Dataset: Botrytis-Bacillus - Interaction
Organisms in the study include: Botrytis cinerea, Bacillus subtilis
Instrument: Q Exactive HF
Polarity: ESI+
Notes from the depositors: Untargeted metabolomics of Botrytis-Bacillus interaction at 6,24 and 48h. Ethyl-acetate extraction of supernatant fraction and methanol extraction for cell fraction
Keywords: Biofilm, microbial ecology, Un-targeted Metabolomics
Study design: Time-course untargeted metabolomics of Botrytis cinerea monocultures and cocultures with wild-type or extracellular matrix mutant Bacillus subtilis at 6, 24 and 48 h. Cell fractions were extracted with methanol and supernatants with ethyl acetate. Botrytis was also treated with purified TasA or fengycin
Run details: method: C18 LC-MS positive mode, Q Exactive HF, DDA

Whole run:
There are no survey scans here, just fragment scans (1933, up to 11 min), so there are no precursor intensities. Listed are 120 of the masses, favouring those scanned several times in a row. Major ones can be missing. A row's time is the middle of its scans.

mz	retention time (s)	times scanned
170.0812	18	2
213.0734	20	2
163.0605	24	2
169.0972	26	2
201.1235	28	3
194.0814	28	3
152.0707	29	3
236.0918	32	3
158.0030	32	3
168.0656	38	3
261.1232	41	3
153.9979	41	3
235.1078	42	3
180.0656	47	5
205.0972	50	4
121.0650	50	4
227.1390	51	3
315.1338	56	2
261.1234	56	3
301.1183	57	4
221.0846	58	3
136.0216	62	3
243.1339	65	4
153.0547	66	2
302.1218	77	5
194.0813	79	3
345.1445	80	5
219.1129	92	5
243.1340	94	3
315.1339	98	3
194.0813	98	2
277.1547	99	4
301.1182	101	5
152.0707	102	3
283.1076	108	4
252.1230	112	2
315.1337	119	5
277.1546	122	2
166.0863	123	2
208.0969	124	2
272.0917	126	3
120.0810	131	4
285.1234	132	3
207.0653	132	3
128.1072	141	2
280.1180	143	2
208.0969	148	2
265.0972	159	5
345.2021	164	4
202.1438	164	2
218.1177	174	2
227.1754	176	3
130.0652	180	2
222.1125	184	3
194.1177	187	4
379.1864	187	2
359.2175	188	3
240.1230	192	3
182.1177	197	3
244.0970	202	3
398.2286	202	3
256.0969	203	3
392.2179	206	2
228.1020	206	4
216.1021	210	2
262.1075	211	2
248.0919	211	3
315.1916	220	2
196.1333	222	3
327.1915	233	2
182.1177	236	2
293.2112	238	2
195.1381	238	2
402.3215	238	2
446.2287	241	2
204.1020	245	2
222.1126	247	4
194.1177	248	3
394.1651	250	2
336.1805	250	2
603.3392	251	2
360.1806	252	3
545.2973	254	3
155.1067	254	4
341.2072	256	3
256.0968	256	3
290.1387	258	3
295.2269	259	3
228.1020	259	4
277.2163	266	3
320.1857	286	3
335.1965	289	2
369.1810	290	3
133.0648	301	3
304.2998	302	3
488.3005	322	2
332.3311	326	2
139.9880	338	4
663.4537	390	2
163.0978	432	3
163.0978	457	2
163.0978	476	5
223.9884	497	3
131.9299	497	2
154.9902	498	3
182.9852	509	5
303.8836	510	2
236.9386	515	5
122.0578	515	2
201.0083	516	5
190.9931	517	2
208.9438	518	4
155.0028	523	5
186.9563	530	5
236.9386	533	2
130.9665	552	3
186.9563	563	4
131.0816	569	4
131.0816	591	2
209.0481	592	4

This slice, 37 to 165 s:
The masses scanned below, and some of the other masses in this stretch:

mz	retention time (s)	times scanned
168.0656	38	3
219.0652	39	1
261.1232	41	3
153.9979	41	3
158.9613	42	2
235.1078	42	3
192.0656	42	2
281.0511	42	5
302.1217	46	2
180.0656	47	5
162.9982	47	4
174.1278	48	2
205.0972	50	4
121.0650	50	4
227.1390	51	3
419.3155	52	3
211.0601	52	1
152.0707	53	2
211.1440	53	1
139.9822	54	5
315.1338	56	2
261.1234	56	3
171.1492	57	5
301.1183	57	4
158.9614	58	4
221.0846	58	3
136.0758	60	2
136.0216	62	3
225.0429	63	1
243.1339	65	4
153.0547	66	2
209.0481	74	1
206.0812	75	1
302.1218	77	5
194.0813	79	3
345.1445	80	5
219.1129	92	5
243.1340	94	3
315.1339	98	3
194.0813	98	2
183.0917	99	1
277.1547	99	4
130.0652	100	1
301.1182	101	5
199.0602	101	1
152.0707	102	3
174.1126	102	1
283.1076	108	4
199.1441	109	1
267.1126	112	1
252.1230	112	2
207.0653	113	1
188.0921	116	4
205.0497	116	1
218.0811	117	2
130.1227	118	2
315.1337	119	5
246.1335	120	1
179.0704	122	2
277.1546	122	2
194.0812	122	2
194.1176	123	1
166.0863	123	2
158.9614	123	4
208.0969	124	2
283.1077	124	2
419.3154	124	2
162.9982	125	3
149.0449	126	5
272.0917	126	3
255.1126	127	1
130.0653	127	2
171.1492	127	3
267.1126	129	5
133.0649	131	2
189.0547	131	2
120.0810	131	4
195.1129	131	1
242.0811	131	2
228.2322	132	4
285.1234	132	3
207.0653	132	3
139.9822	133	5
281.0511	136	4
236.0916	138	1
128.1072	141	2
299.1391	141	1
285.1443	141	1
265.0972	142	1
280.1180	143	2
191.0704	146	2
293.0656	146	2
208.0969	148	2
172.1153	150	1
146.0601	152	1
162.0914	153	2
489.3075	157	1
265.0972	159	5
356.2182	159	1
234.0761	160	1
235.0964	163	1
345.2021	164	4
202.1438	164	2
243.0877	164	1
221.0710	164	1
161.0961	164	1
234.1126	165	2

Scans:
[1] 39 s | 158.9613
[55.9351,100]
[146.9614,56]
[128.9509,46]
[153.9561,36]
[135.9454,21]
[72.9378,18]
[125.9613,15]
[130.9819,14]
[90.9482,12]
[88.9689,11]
Reads as salt cluster ion. Confidence 0.80.

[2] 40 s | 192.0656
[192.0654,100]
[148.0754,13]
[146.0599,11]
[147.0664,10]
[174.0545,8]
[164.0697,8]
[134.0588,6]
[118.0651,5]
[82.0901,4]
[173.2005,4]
Mass differences fit H2O to 174.0545, CO2 to 148.0754, CH2O2 to 146.0599, C2H2O3 to 118.0651. Ion C10H10NO3+, likely [M+H]+ of C10H9NO3; structure open. A better scan would help confirm this. Confidence 0.85.
Chance of each structure for C10H9NO3 [M+H]+: 1-methyl-2-oxo-3H-indole-6-carboxylic acid, CN1C(=O)Cc2ccc(C(=O)O)cc21 13% | 4-hydroxy-5-methyl-1H-indole-3-carboxylic acid, Cc1ccc2[nH]cc(C(=O)O)c2c1O 6% | not listed 81%

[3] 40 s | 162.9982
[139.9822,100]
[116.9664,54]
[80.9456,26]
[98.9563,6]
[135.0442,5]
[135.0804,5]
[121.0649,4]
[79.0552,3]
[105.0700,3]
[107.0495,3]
Reads as inorganic or metal-containing ion. Confidence 0.80.

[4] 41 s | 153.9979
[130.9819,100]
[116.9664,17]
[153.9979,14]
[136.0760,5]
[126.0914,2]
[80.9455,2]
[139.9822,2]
Reads as inorganic or metal-containing ion. Confidence 0.80.

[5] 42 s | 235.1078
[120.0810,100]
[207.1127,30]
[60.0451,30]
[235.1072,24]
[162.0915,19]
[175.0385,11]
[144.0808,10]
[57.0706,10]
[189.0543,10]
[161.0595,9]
Mass differences fit CO to 207.1127. Peaks explained: 207.1127 C11H15N2O2+, 120.0810 C8H10N+, 60.0451 C2H6NO+. Tentatively CYCLO(-PHE-SER), O=C1NC(Cc2ccccc2)C(=O)NC1CO or a related isomer (C12H14N2O3, [M+H]+). Confidence 0.60. Likely class: Carboxylic acids and derivatives.

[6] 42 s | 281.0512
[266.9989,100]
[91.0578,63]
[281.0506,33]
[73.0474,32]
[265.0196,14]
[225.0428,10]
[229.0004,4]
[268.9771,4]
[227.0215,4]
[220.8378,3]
Reads as siloxane background ion. Confidence 0.95.

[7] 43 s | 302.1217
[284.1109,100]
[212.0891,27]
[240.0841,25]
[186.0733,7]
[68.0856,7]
Mass differences fit H2O to 284.1109. Best ion formula, uncertain: C16H17N2O4+. What was isolated is the M+1 isotope of that ion.

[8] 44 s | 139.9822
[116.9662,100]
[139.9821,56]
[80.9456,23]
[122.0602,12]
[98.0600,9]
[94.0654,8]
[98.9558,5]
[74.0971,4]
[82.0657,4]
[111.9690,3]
Reads as inorganic or metal-containing ion. Confidence 0.80.

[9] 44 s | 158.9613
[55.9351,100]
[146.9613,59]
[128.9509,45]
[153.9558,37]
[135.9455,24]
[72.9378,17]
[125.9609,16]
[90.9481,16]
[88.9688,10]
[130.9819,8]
Reads as salt cluster ion. Confidence 0.80.

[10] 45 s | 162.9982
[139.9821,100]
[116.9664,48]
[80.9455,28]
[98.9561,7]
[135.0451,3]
Reads as inorganic or metal-containing ion. Confidence 0.80.

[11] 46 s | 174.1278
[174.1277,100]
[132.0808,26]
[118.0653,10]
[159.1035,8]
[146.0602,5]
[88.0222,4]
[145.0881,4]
Mass differences fit C3H6 to 132.0808, C4H8 to 118.0653. Fragment formulas: 132.0808 C9H10N+, 118.0653 C8H8N+. Likely 2,2,4-Trimethyl-1,2-dihydroquinoline, CC1=CC(C)(C)Nc2ccccc21 (C12H15N, [M+H]+). Confidence 0.75.
Chance of each structure for C12H15N [M+H]+: 2,2,4-Trimethyl-1,2-dihydroquinoline, CC1=CC(C)(C)Nc2ccccc21 75% | not listed 25%

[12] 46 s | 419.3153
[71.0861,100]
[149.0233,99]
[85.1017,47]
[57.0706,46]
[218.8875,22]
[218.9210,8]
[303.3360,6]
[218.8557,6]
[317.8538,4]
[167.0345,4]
Peaks explained: 149.0233 C8H5O3+, 85.1017 C6H13+, 71.0861 C5H11+, 57.0706 C4H9+. Ion C26H43O4+, likely [M+H]+ of C26H42O4; structure open. Confidence 0.97. Likely class: Benzene and substituted derivatives.

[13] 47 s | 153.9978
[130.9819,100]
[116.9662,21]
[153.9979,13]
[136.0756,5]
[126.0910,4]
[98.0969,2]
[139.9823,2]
Reads as inorganic or metal-containing ion. Confidence 0.80.

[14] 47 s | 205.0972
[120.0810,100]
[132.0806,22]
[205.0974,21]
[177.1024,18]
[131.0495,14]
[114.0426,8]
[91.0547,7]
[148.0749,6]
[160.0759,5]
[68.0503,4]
Mass differences fit CO to 177.1024. Assigned product ions: 132.0806 C9H10N+, 120.0810 C8H10N+. Tentatively O=C1CNC(=O)C(Cc2ccccc2)N1 or a related isomer (C11H12N2O2, [M+H]+). Confidence 0.58. Likely class: Carboxylic acids and derivatives.

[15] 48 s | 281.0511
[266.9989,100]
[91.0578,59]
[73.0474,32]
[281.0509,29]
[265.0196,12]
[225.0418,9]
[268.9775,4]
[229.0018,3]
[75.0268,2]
Reads as siloxane background ion. Confidence 0.95.

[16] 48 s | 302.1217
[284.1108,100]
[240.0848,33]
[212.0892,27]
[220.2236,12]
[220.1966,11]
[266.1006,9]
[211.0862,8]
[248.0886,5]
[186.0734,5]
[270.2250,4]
Mass differences fit H2O to 284.1108. Best ion formula, uncertain: C16H17N2O4+. What was isolated is the M+1 isotope of that ion.

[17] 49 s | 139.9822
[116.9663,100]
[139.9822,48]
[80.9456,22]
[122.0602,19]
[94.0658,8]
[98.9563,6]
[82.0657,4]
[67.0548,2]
Reads as inorganic or metal-containing ion. Confidence 0.80.

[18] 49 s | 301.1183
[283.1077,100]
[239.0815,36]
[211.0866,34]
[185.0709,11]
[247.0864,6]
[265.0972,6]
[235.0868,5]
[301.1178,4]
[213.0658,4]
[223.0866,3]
Mass differences fit H2O to 283.1077. Assigned ions: 283.1077 C16H15N2O3+, 265.0972 C16H13N2O2+, 247.0864 C16H11N2O+, 239.0815 C14H11N2O2+, 211.0866 C13H11N2O+, 185.0709 C11H9N2O+. Tentatively 3,4,5-trihydroxy-1-(9H-pyrido[3,4-b]indol-1-yl)pentan-1-one, O=C(CC(O)C(O)CO)c1nccc2c1[nH]c1ccccc12 (C16H16N2O4, [M+H]+). Confidence 0.64. Likely class: Harmala alkaloids.
Chance of each structure for C16H16N2O4 [M+H]+: 3,4,5-trihydroxy-1-(9H-pyrido[3,4-b]indol-1-yl)pentan-1-one, O=C(CC(O)C(O)CO)c1nccc2c1[nH]c1ccccc12 64% | 3,4,5-trihydroxy-2-(9H-pyrido[3,4-b]indol-1-yl)pentanal, O=CC(c1nccc2c1[nH]c1ccccc12)C(O)C(O)CO 3% | not listed 33%

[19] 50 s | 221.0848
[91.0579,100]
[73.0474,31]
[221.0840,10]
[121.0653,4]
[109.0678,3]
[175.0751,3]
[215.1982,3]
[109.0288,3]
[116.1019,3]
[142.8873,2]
Reads as metal adduct ion. A better scan would help confirm this. Confidence 0.95.

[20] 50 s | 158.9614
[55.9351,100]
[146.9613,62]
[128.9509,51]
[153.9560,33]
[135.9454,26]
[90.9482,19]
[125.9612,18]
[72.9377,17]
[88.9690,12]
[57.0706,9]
Reads as salt cluster ion. Confidence 0.80.

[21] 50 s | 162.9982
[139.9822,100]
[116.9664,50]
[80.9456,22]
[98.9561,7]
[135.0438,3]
Reads as inorganic or metal-containing ion. Confidence 0.80.

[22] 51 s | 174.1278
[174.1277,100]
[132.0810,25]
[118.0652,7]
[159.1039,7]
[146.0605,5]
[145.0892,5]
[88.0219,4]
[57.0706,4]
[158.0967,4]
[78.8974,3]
Mass differences fit C3H6 to 132.0810, C4H8 to 118.0652. Assigned ions: 132.0810 C9H10N+, 118.0652 C8H8N+. Likely 2,2,4-Trimethyl-1,2-dihydroquinoline, CC1=CC(C)(C)Nc2ccccc21 (C12H15N, [M+H]+). Confidence 0.76.
Chance of each structure for C12H15N [M+H]+: 2,2,4-Trimethyl-1,2-dihydroquinoline, CC1=CC(C)(C)Nc2ccccc21 76% | not listed 24%

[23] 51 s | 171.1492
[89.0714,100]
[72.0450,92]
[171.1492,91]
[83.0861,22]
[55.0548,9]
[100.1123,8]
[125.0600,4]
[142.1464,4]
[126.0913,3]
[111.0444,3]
Fragments: 100.1123 C6H14N+, 89.0714 C3H9N2O+, 83.0861 C6H11+, 72.0450 C3H6NO+, 55.0548 C4H7+. Ion C9H19N2O+, likely [M+H]+ of C9H18N2O; structure open. Confidence 0.89.
Chance of each structure for C9H18N2O [M+H]+: 3-Cyclohexyl-1,1-dimethylurea, CN(C)C(=O)NC1CCCCC1 28% | not listed 72%

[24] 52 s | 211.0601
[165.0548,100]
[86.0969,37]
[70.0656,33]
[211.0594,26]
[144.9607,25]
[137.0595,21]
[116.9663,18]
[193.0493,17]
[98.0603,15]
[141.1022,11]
Mass differences fit H2O to 193.0493, CH2O2 to 165.0548, C2H2O3 to 137.0595.

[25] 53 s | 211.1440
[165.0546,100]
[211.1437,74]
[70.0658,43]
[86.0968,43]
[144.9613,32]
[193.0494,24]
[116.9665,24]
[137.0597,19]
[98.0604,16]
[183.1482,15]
Peaks explained: 86.0968 C5H12N+, 70.0658 C4H8N+. Ion formula C11H19N2O2+; adduct and structure open.

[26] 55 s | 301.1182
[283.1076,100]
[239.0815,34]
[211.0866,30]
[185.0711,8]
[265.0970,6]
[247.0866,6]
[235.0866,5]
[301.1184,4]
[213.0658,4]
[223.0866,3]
Mass differences fit H2O to 283.1076. Assigned product ions: 283.1076 C16H15N2O3+, 239.0815 C14H11N2O2+. Tentatively 3,4,5-trihydroxy-1-(9H-pyrido[3,4-b]indol-1-yl)pentan-1-one, O=C(CC(O)C(O)CO)c1nccc2c1[nH]c1ccccc12 (C16H16N2O4, [M+H]+). Confidence 0.64. Likely class: Harmala alkaloids.
Chance of each structure for C16H16N2O4 [M+H]+: 3,4,5-trihydroxy-1-(9H-pyrido[3,4-b]indol-1-yl)pentan-1-one, O=C(CC(O)C(O)CO)c1nccc2c1[nH]c1ccccc12 64% | 3,4,5-trihydroxy-2-(9H-pyrido[3,4-b]indol-1-yl)pentanal, O=CC(c1nccc2c1[nH]c1ccccc12)C(O)C(O)CO 3% | not listed 33%

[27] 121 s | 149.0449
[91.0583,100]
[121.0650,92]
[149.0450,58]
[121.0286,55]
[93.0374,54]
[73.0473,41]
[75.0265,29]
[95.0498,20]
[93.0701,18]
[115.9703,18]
By mass alone: 95.0498 C6H7O+.

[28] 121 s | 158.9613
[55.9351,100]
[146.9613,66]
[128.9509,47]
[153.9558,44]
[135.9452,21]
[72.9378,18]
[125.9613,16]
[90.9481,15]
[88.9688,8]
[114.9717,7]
Reads as salt cluster ion. Confidence 0.80.

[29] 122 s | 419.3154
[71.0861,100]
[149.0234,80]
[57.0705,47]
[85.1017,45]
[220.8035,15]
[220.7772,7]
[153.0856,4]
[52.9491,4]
Fragment formulas: 149.0234 C8H5O3+, 85.1017 C6H13+, 71.0861 C5H11+, 57.0705 C4H9+. Ion C26H43O4+, likely [M+H]+ of C26H42O4; structure open. Confidence 0.97. Likely class: Benzene and substituted derivatives.

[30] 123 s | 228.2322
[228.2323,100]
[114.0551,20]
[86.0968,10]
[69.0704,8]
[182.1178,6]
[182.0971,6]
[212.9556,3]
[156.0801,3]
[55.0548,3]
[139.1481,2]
Fragment formulas: 139.1481 C10H19+, 86.0968 C5H12N+, 69.0704 C5H9+, 55.0548 C4H7+. Best ion formula, uncertain: C14H30NO+.

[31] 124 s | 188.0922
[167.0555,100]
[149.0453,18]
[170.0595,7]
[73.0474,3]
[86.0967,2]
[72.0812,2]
Reads as siloxane background ion. Confidence 0.95.

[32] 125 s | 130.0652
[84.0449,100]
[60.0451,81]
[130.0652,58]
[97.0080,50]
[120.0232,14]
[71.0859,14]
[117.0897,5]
Best ion formula, uncertain: C9H8N+. A better scan would help confirm this. Some main peaks are unassigned, so the spectrum may be mixed.

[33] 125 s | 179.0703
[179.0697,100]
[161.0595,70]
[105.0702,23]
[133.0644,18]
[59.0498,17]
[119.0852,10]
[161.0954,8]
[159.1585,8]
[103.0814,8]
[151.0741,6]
Mass differences fit H2O to 161.0595, CH2O2 to 133.0644, C2H2O3 to 105.0702. Peaks explained: 161.0595 C10H9O2+, 133.0644 C9H9O+, 105.0702 C8H9+. Ion C10H11O3+, likely [M+H]+ of C10H10O3; structure open. Confidence 0.78.

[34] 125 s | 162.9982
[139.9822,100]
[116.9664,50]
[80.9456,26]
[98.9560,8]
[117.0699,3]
Reads as inorganic or metal-containing ion. Confidence 0.80.

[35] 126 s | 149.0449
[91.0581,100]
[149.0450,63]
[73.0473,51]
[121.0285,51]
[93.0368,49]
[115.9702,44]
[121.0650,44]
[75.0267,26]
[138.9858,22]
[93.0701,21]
No confident match or formula.

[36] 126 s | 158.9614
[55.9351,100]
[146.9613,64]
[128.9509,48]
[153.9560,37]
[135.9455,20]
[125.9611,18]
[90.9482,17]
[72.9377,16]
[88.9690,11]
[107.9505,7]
Reads as salt cluster ion. Confidence 0.80.

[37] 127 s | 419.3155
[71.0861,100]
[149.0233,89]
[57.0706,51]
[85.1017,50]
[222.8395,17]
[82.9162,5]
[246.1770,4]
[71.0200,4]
Ion C26H43O4+, likely [M+H]+ of C26H42O4; structure open. Confidence 0.97. Likely class: Benzene and substituted derivatives.

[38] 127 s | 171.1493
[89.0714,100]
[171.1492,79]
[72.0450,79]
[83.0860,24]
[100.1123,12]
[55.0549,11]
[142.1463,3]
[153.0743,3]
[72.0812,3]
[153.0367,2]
Assigned product ions: 100.1123 C6H14N+, 89.0714 C3H9N2O+, 83.0860 C6H11+, 72.0450 C3H6NO+, 55.0549 C4H7+. Ion C9H19N2O+, likely [M+H]+ of C9H18N2O; structure open. Confidence 0.89.
Chance of each structure for C9H18N2O [M+H]+: 3-Cyclohexyl-1,1-dimethylurea, CN(C)C(=O)NC1CCCCC1 28% | not listed 72%

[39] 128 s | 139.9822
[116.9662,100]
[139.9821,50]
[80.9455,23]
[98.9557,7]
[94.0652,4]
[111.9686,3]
Reads as inorganic or metal-containing ion. Confidence 0.80.

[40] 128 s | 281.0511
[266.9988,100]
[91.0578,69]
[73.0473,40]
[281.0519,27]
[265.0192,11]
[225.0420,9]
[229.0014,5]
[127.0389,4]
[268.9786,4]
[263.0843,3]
Reads as siloxane background ion. Confidence 0.95.

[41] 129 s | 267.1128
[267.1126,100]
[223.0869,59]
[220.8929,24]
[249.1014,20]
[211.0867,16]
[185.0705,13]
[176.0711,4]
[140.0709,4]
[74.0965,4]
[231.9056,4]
Ion formula C16H15N2O2+; adduct and structure open. A better scan would help confirm this. Confidence 0.95.
Chance of each structure for C16H14N2O2 [M+H]+: CC(=O)CCC(=O)c1nccc2c1[nH]c1ccccc12 (in silico) 5% | O=CCCCC(=O)c1nccc2c1[nH]c1ccccc12 (in silico) 5% | not listed 90%

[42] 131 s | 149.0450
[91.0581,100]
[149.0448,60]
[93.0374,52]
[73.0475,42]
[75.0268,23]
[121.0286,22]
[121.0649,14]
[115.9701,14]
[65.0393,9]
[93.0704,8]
No annotation.

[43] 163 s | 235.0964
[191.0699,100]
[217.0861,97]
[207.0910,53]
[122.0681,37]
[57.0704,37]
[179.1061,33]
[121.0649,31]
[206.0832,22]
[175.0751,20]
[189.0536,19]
Mass differences fit H2O to 217.0861, C2H4O2 to 175.0751. By mass alone: 121.0649 C8H9O+, 57.0704 C4H9+.

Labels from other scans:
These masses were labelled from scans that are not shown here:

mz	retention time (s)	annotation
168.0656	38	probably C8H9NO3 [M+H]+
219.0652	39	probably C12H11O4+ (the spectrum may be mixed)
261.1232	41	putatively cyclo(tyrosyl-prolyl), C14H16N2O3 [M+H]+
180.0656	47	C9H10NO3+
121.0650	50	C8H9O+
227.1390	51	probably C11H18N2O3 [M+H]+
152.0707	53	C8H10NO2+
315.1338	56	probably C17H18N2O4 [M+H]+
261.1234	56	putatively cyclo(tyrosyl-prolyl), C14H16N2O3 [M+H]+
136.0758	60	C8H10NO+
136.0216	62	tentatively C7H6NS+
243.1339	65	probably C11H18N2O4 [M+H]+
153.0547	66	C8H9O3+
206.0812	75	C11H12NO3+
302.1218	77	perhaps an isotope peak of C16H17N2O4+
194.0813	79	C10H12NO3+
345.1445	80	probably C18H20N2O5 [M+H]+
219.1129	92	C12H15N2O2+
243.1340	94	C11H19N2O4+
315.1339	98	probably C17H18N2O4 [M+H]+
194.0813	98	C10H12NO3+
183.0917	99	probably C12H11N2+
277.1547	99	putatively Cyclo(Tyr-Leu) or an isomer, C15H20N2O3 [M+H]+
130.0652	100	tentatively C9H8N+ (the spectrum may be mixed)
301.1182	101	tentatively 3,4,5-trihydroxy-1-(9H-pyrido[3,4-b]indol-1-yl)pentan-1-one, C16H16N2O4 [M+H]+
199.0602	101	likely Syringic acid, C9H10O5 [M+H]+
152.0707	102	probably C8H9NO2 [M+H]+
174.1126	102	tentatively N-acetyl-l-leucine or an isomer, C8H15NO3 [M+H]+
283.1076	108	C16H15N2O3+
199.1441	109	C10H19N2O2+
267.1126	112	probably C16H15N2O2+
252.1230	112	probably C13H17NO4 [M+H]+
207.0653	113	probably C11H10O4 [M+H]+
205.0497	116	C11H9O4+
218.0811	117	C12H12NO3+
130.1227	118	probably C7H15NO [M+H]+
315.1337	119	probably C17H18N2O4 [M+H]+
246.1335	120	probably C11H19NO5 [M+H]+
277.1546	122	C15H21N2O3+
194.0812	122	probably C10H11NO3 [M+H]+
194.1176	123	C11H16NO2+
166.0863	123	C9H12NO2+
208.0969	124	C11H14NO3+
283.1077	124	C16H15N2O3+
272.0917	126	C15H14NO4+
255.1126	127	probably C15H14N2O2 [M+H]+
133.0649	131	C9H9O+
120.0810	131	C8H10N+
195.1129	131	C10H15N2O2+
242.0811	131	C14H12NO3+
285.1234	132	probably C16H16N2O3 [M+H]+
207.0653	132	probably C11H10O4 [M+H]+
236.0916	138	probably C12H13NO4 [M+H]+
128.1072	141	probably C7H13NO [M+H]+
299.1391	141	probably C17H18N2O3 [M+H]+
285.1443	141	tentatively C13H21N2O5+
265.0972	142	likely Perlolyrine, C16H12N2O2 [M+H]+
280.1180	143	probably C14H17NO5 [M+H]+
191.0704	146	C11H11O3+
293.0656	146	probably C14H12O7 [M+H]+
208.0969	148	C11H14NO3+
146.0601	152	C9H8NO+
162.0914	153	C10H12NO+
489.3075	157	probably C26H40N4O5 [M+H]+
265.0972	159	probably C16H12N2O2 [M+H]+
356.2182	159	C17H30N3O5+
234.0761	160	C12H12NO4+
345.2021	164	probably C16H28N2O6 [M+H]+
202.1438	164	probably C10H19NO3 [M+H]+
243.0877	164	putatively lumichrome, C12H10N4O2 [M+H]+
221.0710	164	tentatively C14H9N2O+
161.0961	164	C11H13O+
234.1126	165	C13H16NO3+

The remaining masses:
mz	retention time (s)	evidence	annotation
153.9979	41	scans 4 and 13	probably an inorganic or metal-containing ion
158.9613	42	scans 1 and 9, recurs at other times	probably a salt cluster ion (perhaps background, or a peak's tail)
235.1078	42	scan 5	tentatively CYCLO(-PHE-SER) or an isomer, C12H14N2O3 [M+H]+
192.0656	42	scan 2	probably C10H9NO3 [M+H]+
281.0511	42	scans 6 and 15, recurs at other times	probably a siloxane background ion (perhaps background, or a peak's tail)
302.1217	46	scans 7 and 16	perhaps an isotope peak of C16H17N2O4+
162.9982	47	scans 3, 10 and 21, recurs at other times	probably an inorganic or metal-containing ion (perhaps background, or a peak's tail)
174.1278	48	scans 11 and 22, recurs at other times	likely 2,2,4-Trimethyl-1,2-dihydroquinoline, C12H15N [M+H]+, usually a lab contaminant (perhaps background, or a peak's tail)
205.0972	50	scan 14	tentatively O=C1CNC(=O)C(Cc2ccccc2)N1 or an isomer, C11H12N2O2 [M+H]+
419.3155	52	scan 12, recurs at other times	probably C26H42O4 [M+H]+ (perhaps background, or a peak's tail)
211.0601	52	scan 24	not assigned
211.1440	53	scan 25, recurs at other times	probably C11H19N2O2+ (perhaps background, or a peak's tail)
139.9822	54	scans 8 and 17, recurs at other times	probably an inorganic or metal-containing ion (perhaps background, or a peak's tail)
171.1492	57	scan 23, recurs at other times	probably C9H18N2O [M+H]+ (perhaps background, or a peak's tail)
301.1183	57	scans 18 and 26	tentatively 3,4,5-trihydroxy-1-(9H-pyrido[3,4-b]indol-1-yl)pentan-1-one, C16H16N2O4 [M+H]+
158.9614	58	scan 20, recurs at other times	probably a salt cluster ion (perhaps background, or a peak's tail)
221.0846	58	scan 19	probably a metal adduct ion
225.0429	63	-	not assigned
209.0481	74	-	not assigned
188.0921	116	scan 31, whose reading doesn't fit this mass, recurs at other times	not assigned (perhaps background, or a peak's tail)
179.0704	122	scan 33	probably C10H10O3 [M+H]+
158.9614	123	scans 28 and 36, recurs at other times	probably a salt cluster ion (perhaps background, or a peak's tail)
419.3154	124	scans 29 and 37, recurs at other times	probably C26H42O4 [M+H]+ (perhaps background, or a peak's tail)
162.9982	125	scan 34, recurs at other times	probably an inorganic or metal-containing ion (perhaps background, or a peak's tail)
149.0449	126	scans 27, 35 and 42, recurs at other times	not assigned (perhaps background, or a peak's tail)
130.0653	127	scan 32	tentatively C9H8N+ (the spectrum may be mixed)
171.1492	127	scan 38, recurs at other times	probably C9H18N2O [M+H]+ (perhaps background, or a peak's tail)
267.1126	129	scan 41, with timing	probably [M+H-H2O]+ of the molecule that gives 285.1234 (C16H16N2O3)
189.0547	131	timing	probably [M+H-H2O]+ of the molecule that gives 207.0653 (C11H10O4)
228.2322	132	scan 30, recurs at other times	tentatively C14H30NO+ (perhaps background, or a peak's tail)
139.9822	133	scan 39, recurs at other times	probably an inorganic or metal-containing ion (perhaps background, or a peak's tail)
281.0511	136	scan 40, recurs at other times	probably a siloxane background ion (perhaps background, or a peak's tail)
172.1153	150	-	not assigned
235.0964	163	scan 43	not assigned

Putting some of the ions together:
- At 132 s, 2 masses probably come from one molecule, C16H16N2O3: 285.1234 [M+H]+ and 267.1126 [M+H-H2O]+.
- At 132 s, 2 masses probably come from one molecule, C11H10O4: 207.0653 [M+H]+ and 189.0547 [M+H-H2O]+.